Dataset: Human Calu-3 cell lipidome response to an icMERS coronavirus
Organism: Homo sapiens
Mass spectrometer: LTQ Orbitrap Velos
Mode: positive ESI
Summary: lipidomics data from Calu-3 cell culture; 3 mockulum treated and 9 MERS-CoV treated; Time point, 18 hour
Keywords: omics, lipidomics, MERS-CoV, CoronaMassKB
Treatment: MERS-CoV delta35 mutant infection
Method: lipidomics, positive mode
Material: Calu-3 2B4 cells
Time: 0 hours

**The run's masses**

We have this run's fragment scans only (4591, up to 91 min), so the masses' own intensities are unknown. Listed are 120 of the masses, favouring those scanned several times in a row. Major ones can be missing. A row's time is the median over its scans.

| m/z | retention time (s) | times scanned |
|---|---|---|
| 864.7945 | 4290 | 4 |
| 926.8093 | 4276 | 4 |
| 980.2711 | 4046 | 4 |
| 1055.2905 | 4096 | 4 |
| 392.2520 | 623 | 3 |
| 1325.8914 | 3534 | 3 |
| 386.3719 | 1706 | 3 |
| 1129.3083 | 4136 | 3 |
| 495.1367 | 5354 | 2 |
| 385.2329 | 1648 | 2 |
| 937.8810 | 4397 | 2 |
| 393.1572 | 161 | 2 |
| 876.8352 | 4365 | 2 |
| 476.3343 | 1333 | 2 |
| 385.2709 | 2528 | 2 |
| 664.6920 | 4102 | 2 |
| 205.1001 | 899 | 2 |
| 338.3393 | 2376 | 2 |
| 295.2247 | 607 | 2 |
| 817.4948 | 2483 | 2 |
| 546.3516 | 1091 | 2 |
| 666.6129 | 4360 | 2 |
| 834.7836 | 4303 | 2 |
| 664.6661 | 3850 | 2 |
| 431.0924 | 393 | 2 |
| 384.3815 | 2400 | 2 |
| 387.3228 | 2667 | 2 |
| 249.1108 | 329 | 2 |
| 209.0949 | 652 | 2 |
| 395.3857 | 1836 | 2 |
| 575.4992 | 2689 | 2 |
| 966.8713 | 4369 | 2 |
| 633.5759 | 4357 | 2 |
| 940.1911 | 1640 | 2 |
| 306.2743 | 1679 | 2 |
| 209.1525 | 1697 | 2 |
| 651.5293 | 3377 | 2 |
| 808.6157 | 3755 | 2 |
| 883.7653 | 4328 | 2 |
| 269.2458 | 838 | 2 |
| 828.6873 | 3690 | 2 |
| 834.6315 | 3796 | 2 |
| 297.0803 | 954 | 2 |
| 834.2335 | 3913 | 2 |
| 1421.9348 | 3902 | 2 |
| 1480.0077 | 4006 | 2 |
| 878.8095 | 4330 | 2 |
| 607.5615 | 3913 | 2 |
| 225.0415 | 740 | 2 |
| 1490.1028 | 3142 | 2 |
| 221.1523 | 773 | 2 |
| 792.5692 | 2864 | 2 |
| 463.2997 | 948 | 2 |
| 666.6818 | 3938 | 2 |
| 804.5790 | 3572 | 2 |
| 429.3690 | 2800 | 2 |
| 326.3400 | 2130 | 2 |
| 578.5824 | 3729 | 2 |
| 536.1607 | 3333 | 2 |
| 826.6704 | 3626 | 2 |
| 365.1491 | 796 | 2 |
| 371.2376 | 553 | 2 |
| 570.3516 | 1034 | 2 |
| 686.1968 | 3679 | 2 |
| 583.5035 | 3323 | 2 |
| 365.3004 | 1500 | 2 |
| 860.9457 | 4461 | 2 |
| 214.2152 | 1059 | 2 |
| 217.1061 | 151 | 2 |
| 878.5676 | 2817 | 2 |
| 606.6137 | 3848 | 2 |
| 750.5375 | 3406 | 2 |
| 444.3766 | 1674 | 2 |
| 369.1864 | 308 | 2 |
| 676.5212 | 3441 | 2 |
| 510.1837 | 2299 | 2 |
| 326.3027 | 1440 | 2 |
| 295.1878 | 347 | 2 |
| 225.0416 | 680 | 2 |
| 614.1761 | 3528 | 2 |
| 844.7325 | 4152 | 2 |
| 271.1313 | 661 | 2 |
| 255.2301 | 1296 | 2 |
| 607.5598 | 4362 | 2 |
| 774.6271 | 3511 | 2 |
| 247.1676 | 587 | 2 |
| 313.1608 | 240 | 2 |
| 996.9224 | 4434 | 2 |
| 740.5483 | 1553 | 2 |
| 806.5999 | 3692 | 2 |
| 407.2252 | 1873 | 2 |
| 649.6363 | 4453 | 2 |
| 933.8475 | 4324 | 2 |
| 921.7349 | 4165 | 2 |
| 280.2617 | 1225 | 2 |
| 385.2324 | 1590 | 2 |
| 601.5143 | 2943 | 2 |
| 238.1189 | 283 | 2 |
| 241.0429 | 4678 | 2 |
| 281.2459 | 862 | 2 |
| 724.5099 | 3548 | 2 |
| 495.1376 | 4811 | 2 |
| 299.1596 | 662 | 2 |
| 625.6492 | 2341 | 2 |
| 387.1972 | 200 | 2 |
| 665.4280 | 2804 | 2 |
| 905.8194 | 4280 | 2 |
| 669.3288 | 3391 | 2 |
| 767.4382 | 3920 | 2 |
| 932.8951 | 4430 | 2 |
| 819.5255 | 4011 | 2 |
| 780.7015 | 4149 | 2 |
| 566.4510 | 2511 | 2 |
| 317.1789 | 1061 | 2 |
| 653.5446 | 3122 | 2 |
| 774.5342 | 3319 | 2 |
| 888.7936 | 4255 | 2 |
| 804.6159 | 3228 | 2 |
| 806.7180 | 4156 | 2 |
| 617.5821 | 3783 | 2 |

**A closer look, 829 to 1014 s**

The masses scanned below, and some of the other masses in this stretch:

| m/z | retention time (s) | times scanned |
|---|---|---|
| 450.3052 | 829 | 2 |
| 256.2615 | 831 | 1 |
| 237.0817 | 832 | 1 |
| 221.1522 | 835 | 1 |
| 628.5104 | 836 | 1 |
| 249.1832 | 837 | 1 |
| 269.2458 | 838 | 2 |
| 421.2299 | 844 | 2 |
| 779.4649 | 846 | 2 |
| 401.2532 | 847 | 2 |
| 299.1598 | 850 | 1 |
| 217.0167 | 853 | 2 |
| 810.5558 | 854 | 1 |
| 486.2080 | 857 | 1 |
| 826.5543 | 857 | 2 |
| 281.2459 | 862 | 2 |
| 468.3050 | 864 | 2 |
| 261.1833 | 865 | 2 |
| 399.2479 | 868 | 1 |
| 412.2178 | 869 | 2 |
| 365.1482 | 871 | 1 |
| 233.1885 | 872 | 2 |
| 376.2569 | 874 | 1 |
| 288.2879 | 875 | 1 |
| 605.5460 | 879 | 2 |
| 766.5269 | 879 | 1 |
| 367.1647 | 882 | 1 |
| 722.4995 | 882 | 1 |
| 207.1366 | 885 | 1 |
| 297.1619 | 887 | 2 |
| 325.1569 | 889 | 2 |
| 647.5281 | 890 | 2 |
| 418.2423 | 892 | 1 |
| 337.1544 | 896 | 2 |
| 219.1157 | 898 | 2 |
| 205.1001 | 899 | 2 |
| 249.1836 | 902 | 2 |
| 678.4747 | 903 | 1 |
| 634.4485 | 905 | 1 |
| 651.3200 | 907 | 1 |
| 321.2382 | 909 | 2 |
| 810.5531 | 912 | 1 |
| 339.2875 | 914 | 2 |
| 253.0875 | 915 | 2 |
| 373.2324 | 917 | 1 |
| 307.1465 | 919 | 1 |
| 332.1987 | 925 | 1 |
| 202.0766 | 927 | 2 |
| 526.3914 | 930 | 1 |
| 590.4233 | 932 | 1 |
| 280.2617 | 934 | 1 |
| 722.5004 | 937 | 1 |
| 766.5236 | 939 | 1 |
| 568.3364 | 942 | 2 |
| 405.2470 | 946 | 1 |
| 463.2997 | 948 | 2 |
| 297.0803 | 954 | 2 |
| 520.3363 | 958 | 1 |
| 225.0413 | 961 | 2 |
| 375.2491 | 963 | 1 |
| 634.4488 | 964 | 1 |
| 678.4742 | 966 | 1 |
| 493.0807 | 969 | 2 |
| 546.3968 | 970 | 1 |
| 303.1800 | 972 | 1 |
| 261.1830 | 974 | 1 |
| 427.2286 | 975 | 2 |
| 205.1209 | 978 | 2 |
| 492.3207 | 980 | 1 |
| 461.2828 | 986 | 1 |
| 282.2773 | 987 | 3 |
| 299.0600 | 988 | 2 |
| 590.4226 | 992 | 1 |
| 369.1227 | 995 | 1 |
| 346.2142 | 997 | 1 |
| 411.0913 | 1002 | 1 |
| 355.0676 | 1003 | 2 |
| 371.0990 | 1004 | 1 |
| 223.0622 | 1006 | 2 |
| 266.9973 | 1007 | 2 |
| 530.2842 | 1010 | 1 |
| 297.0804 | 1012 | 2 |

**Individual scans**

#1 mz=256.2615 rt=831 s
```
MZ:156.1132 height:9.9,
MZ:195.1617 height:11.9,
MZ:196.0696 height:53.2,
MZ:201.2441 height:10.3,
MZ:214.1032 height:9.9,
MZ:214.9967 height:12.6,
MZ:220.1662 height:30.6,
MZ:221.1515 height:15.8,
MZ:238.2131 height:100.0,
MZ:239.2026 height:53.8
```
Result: Tentative composition C16H34NO+. Some main peaks are unassigned, so the spectrum may be mixed.

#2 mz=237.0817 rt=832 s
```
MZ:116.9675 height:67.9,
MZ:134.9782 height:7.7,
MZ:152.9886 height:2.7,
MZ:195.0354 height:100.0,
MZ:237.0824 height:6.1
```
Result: Likely inorganic or metal-containing ion. (p = 0.93)

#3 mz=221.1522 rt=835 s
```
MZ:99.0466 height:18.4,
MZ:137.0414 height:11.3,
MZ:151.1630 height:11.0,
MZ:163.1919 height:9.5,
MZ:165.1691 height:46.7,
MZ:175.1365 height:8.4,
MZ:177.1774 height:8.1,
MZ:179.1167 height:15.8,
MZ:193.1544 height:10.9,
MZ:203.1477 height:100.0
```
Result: The ion is C14H21O2+. A better scan would help confirm this. Some main peaks are unassigned, so the spectrum may be mixed.

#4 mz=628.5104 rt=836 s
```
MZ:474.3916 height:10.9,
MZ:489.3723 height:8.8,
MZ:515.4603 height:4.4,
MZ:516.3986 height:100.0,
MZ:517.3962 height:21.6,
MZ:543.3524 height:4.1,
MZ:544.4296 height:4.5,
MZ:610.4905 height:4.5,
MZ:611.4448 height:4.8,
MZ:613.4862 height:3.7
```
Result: Tentative formulas, best first: C36H70NO7+ 0.46.

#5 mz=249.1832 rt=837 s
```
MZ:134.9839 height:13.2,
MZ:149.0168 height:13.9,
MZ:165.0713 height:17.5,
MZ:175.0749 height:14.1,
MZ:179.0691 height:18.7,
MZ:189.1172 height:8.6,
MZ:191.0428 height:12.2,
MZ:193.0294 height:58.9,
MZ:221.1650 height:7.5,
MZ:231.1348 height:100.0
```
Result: The ion is C16H25O2+. A better scan would help confirm this. Some main peaks are unassigned, so the spectrum may be mixed.

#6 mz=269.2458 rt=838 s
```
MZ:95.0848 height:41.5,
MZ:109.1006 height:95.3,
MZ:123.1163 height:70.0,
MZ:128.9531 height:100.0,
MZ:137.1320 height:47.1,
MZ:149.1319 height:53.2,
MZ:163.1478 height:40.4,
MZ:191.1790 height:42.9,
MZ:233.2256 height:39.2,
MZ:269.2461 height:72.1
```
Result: Likely formula C17H32O2 ([M+H]+, ion C17H33O2+). (p = 0.81).
Peaks:
  m/z 269.2461 precursor
  m/z 233.2256 C17H29+
  m/z 191.1790 C14H23+
  m/z 137.1320 C10H17+
  m/z 123.1163 C9H15+
  m/z 109.1006 C8H13+
  m/z 95.0848 C7H11+

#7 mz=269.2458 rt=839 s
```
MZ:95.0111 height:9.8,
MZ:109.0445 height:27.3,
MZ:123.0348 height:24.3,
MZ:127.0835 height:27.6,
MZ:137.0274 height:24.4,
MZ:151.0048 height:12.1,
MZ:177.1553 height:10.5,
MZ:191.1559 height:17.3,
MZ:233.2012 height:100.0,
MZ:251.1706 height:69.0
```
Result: The ion is C17H33O2+. A better scan would help confirm this. Some main peaks are unassigned, so the spectrum may be mixed.

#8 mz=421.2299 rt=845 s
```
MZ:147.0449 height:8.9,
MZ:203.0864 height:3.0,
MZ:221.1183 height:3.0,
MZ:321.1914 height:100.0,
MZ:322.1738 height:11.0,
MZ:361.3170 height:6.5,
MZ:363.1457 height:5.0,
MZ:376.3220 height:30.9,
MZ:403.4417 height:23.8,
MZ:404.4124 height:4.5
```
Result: The ion is C18H39NaO7P+. A better scan would help confirm this.

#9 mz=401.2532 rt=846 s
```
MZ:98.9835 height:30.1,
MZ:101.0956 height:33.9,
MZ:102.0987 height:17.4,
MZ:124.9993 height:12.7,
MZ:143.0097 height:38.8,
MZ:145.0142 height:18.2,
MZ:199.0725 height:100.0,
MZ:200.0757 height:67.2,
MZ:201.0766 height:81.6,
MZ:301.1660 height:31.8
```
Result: By mass alone: 101.0956 C6H13O+.

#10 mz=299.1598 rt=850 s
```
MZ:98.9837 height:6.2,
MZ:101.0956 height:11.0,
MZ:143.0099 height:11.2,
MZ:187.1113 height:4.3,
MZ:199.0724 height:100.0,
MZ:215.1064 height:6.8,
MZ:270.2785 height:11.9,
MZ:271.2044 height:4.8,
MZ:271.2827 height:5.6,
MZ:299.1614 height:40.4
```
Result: Tentatively Bis(2-butoxyethyl) hydrogen phosphate, CCCCOCCOP(=O)(O)OCCOCCCC (C12H27O6P, [M+H]+). (p = 0.51). Class: Organic phosphoric acids and derivatives.
Peaks:
  m/z 299.1614 precursor
  m/z 199.0724 C6H16O5P+
  m/z 143.0099 C2H8O5P+
  m/z 101.0956 C6H13O+
  m/z 98.9837 H4O4P+
Possible structures for C12H27O6P [M+H]+ (probability):
  Bis(2-butoxyethyl) hydrogen phosphate, CCCCOCCOP(=O)(O)OCCOCCCC (0.51)
  bis(1-butoxyethyl) hydrogen phosphate, CCCCOC(C)OP(=O)(O)OC(C)OCCCC (0.03)
  not listed (0.46)

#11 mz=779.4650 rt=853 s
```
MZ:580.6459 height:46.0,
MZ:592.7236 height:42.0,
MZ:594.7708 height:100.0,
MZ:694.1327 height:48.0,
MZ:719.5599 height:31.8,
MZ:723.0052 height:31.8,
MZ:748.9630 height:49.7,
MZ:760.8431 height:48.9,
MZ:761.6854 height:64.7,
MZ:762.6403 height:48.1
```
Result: Tentative composition C44H68NaO10+. Some main peaks are unassigned, so the spectrum may be mixed.

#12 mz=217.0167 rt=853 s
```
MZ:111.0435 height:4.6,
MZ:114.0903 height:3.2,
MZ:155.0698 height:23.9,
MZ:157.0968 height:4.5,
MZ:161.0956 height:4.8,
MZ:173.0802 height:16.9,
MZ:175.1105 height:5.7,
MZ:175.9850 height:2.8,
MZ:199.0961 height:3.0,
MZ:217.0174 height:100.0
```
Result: By mass alone: 111.0435 C6H7O2+.

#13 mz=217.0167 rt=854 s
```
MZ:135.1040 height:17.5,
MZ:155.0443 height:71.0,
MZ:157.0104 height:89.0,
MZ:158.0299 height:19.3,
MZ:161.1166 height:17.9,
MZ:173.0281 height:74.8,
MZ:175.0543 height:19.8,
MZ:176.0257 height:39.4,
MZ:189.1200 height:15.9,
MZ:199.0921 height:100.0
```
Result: Losses from the precursor: CO2 to 173.0281.

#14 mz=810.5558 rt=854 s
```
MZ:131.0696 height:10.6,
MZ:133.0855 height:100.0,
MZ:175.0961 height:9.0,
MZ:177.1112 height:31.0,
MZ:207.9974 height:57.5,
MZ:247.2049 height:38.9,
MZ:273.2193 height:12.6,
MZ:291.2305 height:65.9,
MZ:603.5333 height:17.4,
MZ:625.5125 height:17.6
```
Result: [M+NH4]+ of C41H76O14; a weak lead is CCCCCCCCCc1ccc(OCCOCCOCCOCCOCCOCCOCCOCCOCCOCCOCCOCCOCCO)cc1 or something close to it. (p = 0.52). Class: Phenol ethers.
Peaks:
  m/z 603.5333 C39H71O4+
  m/z 291.2305 C19H31O2+
  m/z 273.2193 C19H29O+
  m/z 247.2049 C17H27O+
  m/z 177.1112 C8H17O4+
  m/z 175.0961 C8H15O4+
  m/z 133.0855 C6H13O3+
  m/z 131.0696 C6H11O3+
Possible structures for C41H76O14 [M+NH4]+ (probability):
  CCCCCCCCCc1ccc(OCCOCCOCCOCCOCCOCCOCCOCCOCCOCCOCCOCCOCCO)cc1 (0.38)
  CCC(C)CCC(CC)c1ccc(OCCOCCOCCOCCOCCOCCOCCOCCOCCOCCOCCOCCOCCO)cc1 (0.06)
  CCCCCCC(C)(C)c1ccc(OCCOCCOCCOCCOCCOCCOCCOCCOCCOCCOCCOCCOCCO)cc1 (0.05)
  CCCCCC(C)(CC)c1ccc(OCCOCCOCCOCCOCCOCCOCCOCCOCCOCCOCCOCCOCCO)cc1 (0.04)
  not listed (0.47)

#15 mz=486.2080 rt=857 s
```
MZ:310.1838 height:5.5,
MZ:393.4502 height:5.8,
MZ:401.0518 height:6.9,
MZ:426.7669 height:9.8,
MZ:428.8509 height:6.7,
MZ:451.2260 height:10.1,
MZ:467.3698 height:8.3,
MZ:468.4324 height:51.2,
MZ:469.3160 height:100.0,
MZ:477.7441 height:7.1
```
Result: Tentative composition C26H32NO8+. A better scan would help confirm this. Some main peaks are unassigned, so the spectrum may be mixed.

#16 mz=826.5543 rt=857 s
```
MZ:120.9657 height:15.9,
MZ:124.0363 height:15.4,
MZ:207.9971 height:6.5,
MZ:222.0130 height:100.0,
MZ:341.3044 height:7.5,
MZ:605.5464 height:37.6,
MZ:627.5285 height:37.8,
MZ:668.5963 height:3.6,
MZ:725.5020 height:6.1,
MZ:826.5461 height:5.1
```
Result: Tentative composition C43H82NNaO10P+. (p = 0.66).
Peaks:
  m/z 826.5461 precursor
  m/z 627.5285 C39H72NaO4+
  m/z 341.3044 C21H41O3+
  m/z 222.0130 C4H10NNaO6P+
  m/z 207.9971 C3H8NNaO6P+
  m/z 124.0363 C4H7NNaO2+
Possible structures for C43H82NO10P [M+Na]+ (probability):
  CCCCCCCCC=CCCCCCCCC(=O)OC(COC(=O)CCCCCCCCCCCCCCCCC)COP(=O)(O)OCCNCC(=O)O (0.07)
  PT(18:0/18:1(9Z)), CCCCCCCCC=CCCCCCCCC(=O)OC(COC(=O)CCCCCCCCCCCCCCCCC)COP(=O)(O)OC(C)C(N)C(=O)O (0.06)
  not listed (0.87)

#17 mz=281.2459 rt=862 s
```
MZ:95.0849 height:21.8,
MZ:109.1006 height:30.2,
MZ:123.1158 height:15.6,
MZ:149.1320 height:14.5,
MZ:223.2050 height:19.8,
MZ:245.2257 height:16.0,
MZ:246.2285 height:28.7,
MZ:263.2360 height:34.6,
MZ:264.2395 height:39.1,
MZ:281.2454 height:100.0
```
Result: The ion is C18H33O2+. (p = 0.99).
Peaks:
  m/z 281.2454 precursor
  m/z 263.2360 C18H31O+
  m/z 245.2257 C18H29+
  m/z 223.2050 C15H27O+
  m/z 149.1320 C11H17+
  m/z 123.1158 C9H15+
  m/z 109.1006 C8H13+
  m/z 95.0849 C7H11+

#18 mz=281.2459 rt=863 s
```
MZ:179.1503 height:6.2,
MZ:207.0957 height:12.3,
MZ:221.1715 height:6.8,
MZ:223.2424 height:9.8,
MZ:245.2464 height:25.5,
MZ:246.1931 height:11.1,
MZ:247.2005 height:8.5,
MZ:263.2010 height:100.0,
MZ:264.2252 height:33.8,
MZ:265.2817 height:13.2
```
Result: The ion is C18H33O2+. A better scan would help confirm this. Some main peaks are unassigned, so the spectrum may be mixed.

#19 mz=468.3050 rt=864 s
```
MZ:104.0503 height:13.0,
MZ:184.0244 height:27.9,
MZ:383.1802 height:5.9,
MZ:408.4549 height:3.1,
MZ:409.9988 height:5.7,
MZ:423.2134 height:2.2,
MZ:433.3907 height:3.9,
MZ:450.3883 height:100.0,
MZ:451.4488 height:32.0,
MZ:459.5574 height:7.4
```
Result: Tentative composition C22H47NO7P+. Some main peaks are unassigned, so the spectrum may be mixed.

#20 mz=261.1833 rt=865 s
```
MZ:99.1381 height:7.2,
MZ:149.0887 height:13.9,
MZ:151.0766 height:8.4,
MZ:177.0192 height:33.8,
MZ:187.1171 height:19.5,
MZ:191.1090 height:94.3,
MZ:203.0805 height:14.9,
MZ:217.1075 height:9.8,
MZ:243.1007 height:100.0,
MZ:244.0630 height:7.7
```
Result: The ion is C17H25O2+. A better scan would help confirm this. Some main peaks are unassigned, so the spectrum may be mixed.

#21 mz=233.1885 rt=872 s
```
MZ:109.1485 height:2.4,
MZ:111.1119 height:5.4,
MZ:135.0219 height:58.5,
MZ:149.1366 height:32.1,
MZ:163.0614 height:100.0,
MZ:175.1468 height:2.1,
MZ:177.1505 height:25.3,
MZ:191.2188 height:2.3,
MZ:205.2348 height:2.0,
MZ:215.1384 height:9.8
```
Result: The ion is C16H25O+. A better scan would help confirm this. Some main peaks are unassigned, so the spectrum may be mixed.

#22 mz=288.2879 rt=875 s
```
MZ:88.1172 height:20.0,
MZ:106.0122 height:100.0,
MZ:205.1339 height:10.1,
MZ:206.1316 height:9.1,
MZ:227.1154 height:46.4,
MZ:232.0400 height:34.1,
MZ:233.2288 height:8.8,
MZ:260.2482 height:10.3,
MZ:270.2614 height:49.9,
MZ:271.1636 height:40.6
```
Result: Tentative composition C17H38NO2+. Some main peaks are unassigned, so the spectrum may be mixed.

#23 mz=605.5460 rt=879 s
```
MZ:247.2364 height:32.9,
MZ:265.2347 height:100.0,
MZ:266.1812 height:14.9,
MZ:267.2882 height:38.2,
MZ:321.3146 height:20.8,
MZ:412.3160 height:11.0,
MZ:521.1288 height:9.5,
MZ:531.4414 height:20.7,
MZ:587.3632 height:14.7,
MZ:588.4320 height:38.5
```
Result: Tentative composition C39H73O4+.

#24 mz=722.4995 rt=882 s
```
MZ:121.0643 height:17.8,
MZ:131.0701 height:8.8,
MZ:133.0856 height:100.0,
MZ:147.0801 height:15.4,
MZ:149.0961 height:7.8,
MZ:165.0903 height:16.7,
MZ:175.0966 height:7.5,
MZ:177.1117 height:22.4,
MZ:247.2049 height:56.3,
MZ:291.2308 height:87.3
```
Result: [M+NH4]+ of C37H68O12; a weak lead is CCCCCCCCCc1ccc(OCCOCCOCCOCCOCCOCCOCCOCCOCCOCCOCCO)cc1 or something close to it. (p = 0.53). Class: Phenol ethers.
Peaks:
  m/z 291.2308 C19H31O2+
  m/z 247.2049 C17H27O+
  m/z 177.1117 C8H17O4+
  m/z 175.0966 C8H15O4+
  m/z 165.0903 C10H13O2+
  m/z 149.0961 C10H13O+
  m/z 147.0801 C10H11O+
  m/z 133.0856 C6H13O3+
  m/z 131.0701 C6H11O3+
  m/z 121.0643 C8H9O+
Possible structures for C37H68O12 [M+NH4]+ (probability):
  CCCCCCCCCc1ccc(OCCOCCOCCOCCOCCOCCOCCOCCOCCOCCOCCO)cc1 (0.39)
  CCCCCCC(C)(C)c1ccc(OCCOCCOCCOCCOCCOCCOCCOCCOCCOCCOCCO)cc1 (0.05)
  CCC(C)CCC(CC)c1ccc(OCCOCCOCCOCCOCCOCCOCCOCCOCCOCCOCCO)cc1 (0.05)
  CCCCCC(C)(CC)c1ccc(OCCOCCOCCOCCOCCOCCOCCOCCOCCOCCOCCO)cc1 (0.04)
  not listed (0.47)

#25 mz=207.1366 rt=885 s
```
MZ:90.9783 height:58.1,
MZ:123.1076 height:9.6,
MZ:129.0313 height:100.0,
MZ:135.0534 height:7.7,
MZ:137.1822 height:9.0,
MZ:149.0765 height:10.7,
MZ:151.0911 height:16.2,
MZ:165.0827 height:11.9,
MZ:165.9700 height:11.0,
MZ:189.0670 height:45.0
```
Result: The ion is C13H19O2+. A better scan would help confirm this. Some main peaks are unassigned, so the spectrum may be mixed.

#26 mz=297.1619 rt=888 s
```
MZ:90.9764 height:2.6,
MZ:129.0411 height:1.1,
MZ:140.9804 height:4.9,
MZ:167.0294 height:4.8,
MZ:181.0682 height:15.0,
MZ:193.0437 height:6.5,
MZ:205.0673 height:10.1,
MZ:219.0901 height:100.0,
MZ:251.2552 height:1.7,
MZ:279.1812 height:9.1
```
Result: The ion is C23H21+. A better scan would help confirm this. Some main peaks are unassigned, so the spectrum may be mixed.

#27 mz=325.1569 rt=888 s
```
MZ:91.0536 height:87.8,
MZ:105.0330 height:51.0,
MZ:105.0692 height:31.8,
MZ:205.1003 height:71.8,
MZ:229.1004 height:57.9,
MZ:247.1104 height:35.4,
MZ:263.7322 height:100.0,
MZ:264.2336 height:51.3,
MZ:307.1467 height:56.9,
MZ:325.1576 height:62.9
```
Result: Tentative composition C24H21O+. (p = 0.78).
Peaks:
  m/z 325.1576 precursor
  m/z 307.1467 C24H19+
  m/z 247.1104 C18H15O+
  m/z 229.1004 C18H13+
  m/z 205.1003 C16H13+
  m/z 105.0692 C8H9+
  m/z 105.0330 C7H5O+
  m/z 91.0536 C7H7+

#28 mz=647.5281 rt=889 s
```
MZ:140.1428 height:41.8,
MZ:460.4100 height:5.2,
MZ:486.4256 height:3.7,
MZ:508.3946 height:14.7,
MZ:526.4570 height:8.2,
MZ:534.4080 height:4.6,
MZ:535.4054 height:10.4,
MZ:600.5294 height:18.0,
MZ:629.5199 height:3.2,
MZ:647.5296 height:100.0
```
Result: By mass alone: 140.1428 C9H18N+. Tentative formulas, best first: C37H72N2NaO5+ 0.16.

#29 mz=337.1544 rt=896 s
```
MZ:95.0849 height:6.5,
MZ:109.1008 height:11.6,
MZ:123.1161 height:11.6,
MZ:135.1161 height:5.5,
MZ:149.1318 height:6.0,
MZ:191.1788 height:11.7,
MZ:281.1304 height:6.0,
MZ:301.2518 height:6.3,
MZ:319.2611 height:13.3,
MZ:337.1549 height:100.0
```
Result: By mass alone: 149.1318 C11H17+, 135.1161 C10H15+, 123.1161 C9H15+, 109.1008 C8H13+, 95.0849 C7H11+.

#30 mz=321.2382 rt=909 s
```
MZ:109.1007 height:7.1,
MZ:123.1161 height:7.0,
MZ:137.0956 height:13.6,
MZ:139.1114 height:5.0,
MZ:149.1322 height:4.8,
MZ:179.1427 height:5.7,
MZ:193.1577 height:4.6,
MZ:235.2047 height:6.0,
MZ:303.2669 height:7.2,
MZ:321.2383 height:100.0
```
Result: By mass alone: 139.1114 C9H15O+, 123.1161 C9H15+, 109.1007 C8H13+.

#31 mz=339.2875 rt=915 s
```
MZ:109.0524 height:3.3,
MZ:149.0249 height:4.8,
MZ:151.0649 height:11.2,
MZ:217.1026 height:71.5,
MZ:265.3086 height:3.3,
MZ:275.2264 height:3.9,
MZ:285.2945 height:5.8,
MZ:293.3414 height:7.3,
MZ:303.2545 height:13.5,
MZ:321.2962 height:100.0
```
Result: The ion is C21H39O3+. A better scan would help confirm this. Some main peaks are unassigned, so the spectrum may be mixed.

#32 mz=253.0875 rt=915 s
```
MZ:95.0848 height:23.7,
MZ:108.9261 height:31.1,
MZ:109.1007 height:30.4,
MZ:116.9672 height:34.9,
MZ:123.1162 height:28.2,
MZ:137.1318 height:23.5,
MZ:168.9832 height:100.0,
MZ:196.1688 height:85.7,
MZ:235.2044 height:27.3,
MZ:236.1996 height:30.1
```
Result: By mass alone: 123.1162 C9H15+, 109.1007 C8H13+, 95.0848 C7H11+.

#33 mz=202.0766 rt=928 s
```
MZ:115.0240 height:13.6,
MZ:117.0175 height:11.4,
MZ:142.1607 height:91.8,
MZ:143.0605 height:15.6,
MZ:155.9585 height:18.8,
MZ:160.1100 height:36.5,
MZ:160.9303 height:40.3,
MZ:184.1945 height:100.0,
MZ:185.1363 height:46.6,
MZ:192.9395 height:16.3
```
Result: Unknown.

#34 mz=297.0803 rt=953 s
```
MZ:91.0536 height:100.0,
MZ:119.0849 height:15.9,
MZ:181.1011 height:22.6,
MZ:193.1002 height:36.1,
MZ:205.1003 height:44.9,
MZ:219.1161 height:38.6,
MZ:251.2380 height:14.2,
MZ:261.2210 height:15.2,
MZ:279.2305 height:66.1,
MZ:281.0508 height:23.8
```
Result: By mass alone: 119.0849 C9H11+, 91.0536 C7H7+. Often a marker: 91.0536 (benzyl or tropylium); isomers are possible.

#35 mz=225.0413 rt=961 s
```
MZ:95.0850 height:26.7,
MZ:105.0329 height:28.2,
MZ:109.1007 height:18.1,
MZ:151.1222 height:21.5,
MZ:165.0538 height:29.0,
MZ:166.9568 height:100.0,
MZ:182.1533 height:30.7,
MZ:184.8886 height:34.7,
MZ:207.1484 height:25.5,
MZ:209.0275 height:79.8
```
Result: Unassigned.

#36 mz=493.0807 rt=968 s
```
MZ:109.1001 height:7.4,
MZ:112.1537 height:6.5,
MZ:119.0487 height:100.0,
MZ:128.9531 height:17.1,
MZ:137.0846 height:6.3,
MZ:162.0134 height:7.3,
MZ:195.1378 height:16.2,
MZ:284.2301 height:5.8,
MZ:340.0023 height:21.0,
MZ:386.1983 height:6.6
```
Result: By mass alone: 109.1001 C8H13+. Tentative formulas, best first: C20H21N4O7S2+ 0.09.

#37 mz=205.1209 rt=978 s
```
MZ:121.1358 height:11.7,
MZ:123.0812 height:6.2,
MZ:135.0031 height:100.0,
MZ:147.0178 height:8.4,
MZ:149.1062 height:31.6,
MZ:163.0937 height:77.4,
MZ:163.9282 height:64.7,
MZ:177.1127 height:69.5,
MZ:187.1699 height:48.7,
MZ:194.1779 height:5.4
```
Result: The ion is C13H17O2+. A better scan would help confirm this. Some main peaks are unassigned, so the spectrum may be mixed.

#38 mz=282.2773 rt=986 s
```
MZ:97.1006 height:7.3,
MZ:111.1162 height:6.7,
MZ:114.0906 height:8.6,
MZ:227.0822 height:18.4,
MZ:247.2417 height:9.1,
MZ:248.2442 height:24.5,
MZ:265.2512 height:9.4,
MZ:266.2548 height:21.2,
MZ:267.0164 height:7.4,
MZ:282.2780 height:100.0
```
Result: The ion is C18H36NO+. (p = 0.99).
Peaks:
  m/z 282.2780 precursor
  m/z 265.2512 C18H33O+
  m/z 247.2417 C18H31+
  m/z 114.0906 C6H12NO+
  m/z 111.1162 C8H15+
  m/z 97.1006 C7H13+

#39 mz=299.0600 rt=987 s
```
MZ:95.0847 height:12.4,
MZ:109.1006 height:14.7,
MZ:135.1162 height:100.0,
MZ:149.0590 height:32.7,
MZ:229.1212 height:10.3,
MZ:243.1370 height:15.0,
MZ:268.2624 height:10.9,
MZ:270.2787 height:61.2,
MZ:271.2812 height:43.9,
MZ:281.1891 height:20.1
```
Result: By mass alone: 95.0847 C7H11+.

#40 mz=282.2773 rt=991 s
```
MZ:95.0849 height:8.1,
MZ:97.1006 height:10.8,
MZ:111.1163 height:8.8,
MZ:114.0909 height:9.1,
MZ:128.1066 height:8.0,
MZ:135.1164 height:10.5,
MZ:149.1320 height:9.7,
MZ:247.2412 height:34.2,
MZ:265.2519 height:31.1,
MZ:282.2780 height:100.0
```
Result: A weak lead: FA 18:1 amide, C18H35NO, [M+H]+. (p = 0.61).
Peaks:
  m/z 282.2780 precursor
  m/z 265.2519 C18H33O+
  m/z 247.2412 C18H31+
  m/z 149.1320 C11H17+
  m/z 135.1164 C10H15+
  m/z 128.1066 C7H14NO+
  m/z 114.0909 C6H12NO+
  m/z 111.1163 C8H15+
  m/z 97.1006 C7H13+
  m/z 95.0849 C7H11+

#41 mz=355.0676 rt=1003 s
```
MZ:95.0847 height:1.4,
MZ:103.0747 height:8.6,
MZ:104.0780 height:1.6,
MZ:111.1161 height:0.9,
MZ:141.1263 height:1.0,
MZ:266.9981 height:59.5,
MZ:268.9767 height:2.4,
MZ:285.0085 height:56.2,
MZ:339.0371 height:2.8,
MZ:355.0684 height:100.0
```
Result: Likely siloxane background ion. (p = 0.95)

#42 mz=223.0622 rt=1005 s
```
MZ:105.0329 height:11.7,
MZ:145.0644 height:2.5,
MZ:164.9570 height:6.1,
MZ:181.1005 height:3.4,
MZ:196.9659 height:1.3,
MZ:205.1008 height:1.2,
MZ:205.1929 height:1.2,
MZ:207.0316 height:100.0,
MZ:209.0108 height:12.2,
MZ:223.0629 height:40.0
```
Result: Likely siloxane background ion. (p = 0.95)

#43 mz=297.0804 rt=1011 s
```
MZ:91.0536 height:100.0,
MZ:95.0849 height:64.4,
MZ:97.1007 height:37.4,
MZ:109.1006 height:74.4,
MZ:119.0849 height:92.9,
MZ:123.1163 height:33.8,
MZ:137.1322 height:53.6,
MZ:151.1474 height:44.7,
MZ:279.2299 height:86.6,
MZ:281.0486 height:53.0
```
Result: By mass alone: 123.1163 C9H15+, 119.0849 C9H11+, 109.1006 C8H13+, 97.1007 C7H13+, 95.0849 C7H11+, 91.0536 C7H7+. Often a marker: 91.0536 (benzyl or tropylium); isomers are possible.

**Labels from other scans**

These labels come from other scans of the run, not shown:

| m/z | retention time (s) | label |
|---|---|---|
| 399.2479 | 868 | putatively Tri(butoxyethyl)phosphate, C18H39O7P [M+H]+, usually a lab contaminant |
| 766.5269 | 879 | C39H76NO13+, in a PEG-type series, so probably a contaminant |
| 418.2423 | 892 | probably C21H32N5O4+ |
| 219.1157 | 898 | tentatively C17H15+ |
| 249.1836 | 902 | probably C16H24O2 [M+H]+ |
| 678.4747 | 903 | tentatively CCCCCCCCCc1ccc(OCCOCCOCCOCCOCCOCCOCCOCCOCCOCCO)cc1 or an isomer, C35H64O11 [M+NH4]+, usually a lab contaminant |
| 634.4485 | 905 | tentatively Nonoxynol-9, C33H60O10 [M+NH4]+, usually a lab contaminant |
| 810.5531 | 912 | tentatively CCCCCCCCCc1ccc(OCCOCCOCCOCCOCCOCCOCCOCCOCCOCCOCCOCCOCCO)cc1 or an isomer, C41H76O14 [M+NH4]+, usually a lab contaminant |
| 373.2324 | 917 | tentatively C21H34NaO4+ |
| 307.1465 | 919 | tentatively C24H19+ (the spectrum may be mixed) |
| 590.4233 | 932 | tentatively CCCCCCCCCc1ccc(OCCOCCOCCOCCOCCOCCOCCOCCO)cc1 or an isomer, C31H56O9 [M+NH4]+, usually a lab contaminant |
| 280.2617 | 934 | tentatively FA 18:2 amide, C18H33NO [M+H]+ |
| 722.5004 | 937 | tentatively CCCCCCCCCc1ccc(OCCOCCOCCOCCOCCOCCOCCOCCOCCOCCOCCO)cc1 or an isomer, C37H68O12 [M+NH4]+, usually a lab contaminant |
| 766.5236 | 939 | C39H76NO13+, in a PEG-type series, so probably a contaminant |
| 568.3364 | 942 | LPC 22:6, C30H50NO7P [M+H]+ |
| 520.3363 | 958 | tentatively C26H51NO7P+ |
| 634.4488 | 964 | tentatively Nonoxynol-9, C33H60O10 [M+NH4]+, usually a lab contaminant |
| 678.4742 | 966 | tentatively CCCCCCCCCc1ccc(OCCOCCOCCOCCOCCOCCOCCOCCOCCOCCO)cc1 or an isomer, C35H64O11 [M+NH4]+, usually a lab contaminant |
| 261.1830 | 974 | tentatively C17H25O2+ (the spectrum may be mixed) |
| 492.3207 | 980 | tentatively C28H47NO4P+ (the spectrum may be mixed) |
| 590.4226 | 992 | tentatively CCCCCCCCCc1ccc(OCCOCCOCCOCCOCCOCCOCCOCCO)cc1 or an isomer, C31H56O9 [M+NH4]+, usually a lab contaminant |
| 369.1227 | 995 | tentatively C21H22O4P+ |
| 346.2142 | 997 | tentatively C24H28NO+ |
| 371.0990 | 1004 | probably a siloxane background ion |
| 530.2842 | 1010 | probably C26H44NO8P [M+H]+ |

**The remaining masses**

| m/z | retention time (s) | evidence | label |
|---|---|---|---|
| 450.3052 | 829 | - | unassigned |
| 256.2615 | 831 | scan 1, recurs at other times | tentatively C16H34NO+ (the spectrum may be mixed) (perhaps background, or a peak's tail) |
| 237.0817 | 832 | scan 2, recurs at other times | probably an inorganic or metal-containing ion (perhaps background, or a peak's tail) |
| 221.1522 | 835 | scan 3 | probably C14H21O2+ (the spectrum may be mixed) |
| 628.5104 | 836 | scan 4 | unassigned |
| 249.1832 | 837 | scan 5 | probably C16H25O2+ (the spectrum may be mixed) |
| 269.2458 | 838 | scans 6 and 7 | probably C17H32O2 [M+H]+ |
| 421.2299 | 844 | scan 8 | probably C18H39NaO7P+ |
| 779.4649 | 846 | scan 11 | tentatively C44H68NaO10+ (the spectrum may be mixed) |
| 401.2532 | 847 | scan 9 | unassigned |
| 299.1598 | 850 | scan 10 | tentatively Bis(2-butoxyethyl) hydrogen phosphate, C12H27O6P [M+H]+, usually a lab contaminant |
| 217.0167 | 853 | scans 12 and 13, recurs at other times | unassigned (perhaps background, or a peak's tail) |
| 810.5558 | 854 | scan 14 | tentatively CCCCCCCCCc1ccc(OCCOCCOCCOCCOCCOCCOCCOCCOCCOCCOCCOCCOCCO)cc1 or an isomer, C41H76O14 [M+NH4]+, usually a lab contaminant |
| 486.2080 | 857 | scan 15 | tentatively C26H32NO8+ (the spectrum may be mixed) |
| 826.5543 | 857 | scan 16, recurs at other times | tentatively C43H82NNaO10P+ (perhaps background, or a peak's tail) |
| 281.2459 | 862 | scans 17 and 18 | C18H33O2+ |
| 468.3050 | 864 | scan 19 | tentatively C22H47NO7P+ (the spectrum may be mixed) |
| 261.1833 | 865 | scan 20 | probably C17H25O2+ (the spectrum may be mixed) |
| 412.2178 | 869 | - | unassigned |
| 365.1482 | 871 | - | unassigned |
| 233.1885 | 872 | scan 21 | probably C16H25O+ (the spectrum may be mixed) |
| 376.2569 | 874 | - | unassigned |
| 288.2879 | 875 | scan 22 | tentatively C17H38NO2+ (the spectrum may be mixed) |
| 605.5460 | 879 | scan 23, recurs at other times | tentatively C39H73O4+ (perhaps background, or a peak's tail) |
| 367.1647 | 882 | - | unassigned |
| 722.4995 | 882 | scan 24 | tentatively CCCCCCCCCc1ccc(OCCOCCOCCOCCOCCOCCOCCOCCOCCOCCOCCO)cc1 or an isomer, C37H68O12 [M+NH4]+, usually a lab contaminant |
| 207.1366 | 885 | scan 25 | probably C13H19O2+ (the spectrum may be mixed) |
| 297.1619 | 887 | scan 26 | probably C23H21+ (the spectrum may be mixed) |
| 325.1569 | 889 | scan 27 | tentatively C24H21O+ |
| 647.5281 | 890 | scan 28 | unassigned |
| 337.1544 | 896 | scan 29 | unassigned |
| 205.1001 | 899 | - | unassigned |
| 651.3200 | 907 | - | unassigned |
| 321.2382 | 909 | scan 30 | unassigned |
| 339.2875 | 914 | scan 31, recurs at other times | probably C21H39O3+ (the spectrum may be mixed) (perhaps background, or a peak's tail) |
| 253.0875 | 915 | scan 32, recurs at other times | unassigned (perhaps background, or a peak's tail) |
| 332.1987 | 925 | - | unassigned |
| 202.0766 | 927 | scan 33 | unassigned |
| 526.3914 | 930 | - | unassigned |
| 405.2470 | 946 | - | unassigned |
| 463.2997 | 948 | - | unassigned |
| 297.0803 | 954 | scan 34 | unassigned |
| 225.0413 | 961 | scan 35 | unassigned |
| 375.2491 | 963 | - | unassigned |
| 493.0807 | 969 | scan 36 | unassigned |
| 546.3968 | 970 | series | probably an ethoxylated polymer, in a series with steps of C2H4O |
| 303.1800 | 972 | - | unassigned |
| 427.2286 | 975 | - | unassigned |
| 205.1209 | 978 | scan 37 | probably C13H17O2+ (the spectrum may be mixed) |
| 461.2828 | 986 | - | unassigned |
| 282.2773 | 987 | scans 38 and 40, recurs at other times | tentatively FA 18:1 amide, C18H35NO [M+H]+, usually a lab contaminant (perhaps background, or a peak's tail) |
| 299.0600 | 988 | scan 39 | unassigned |
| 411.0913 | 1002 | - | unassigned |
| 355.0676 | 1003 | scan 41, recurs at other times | probably a siloxane background ion (perhaps background, or a peak's tail) |
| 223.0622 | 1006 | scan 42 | probably a siloxane background ion |
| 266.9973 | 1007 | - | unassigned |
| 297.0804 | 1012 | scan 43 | unassigned |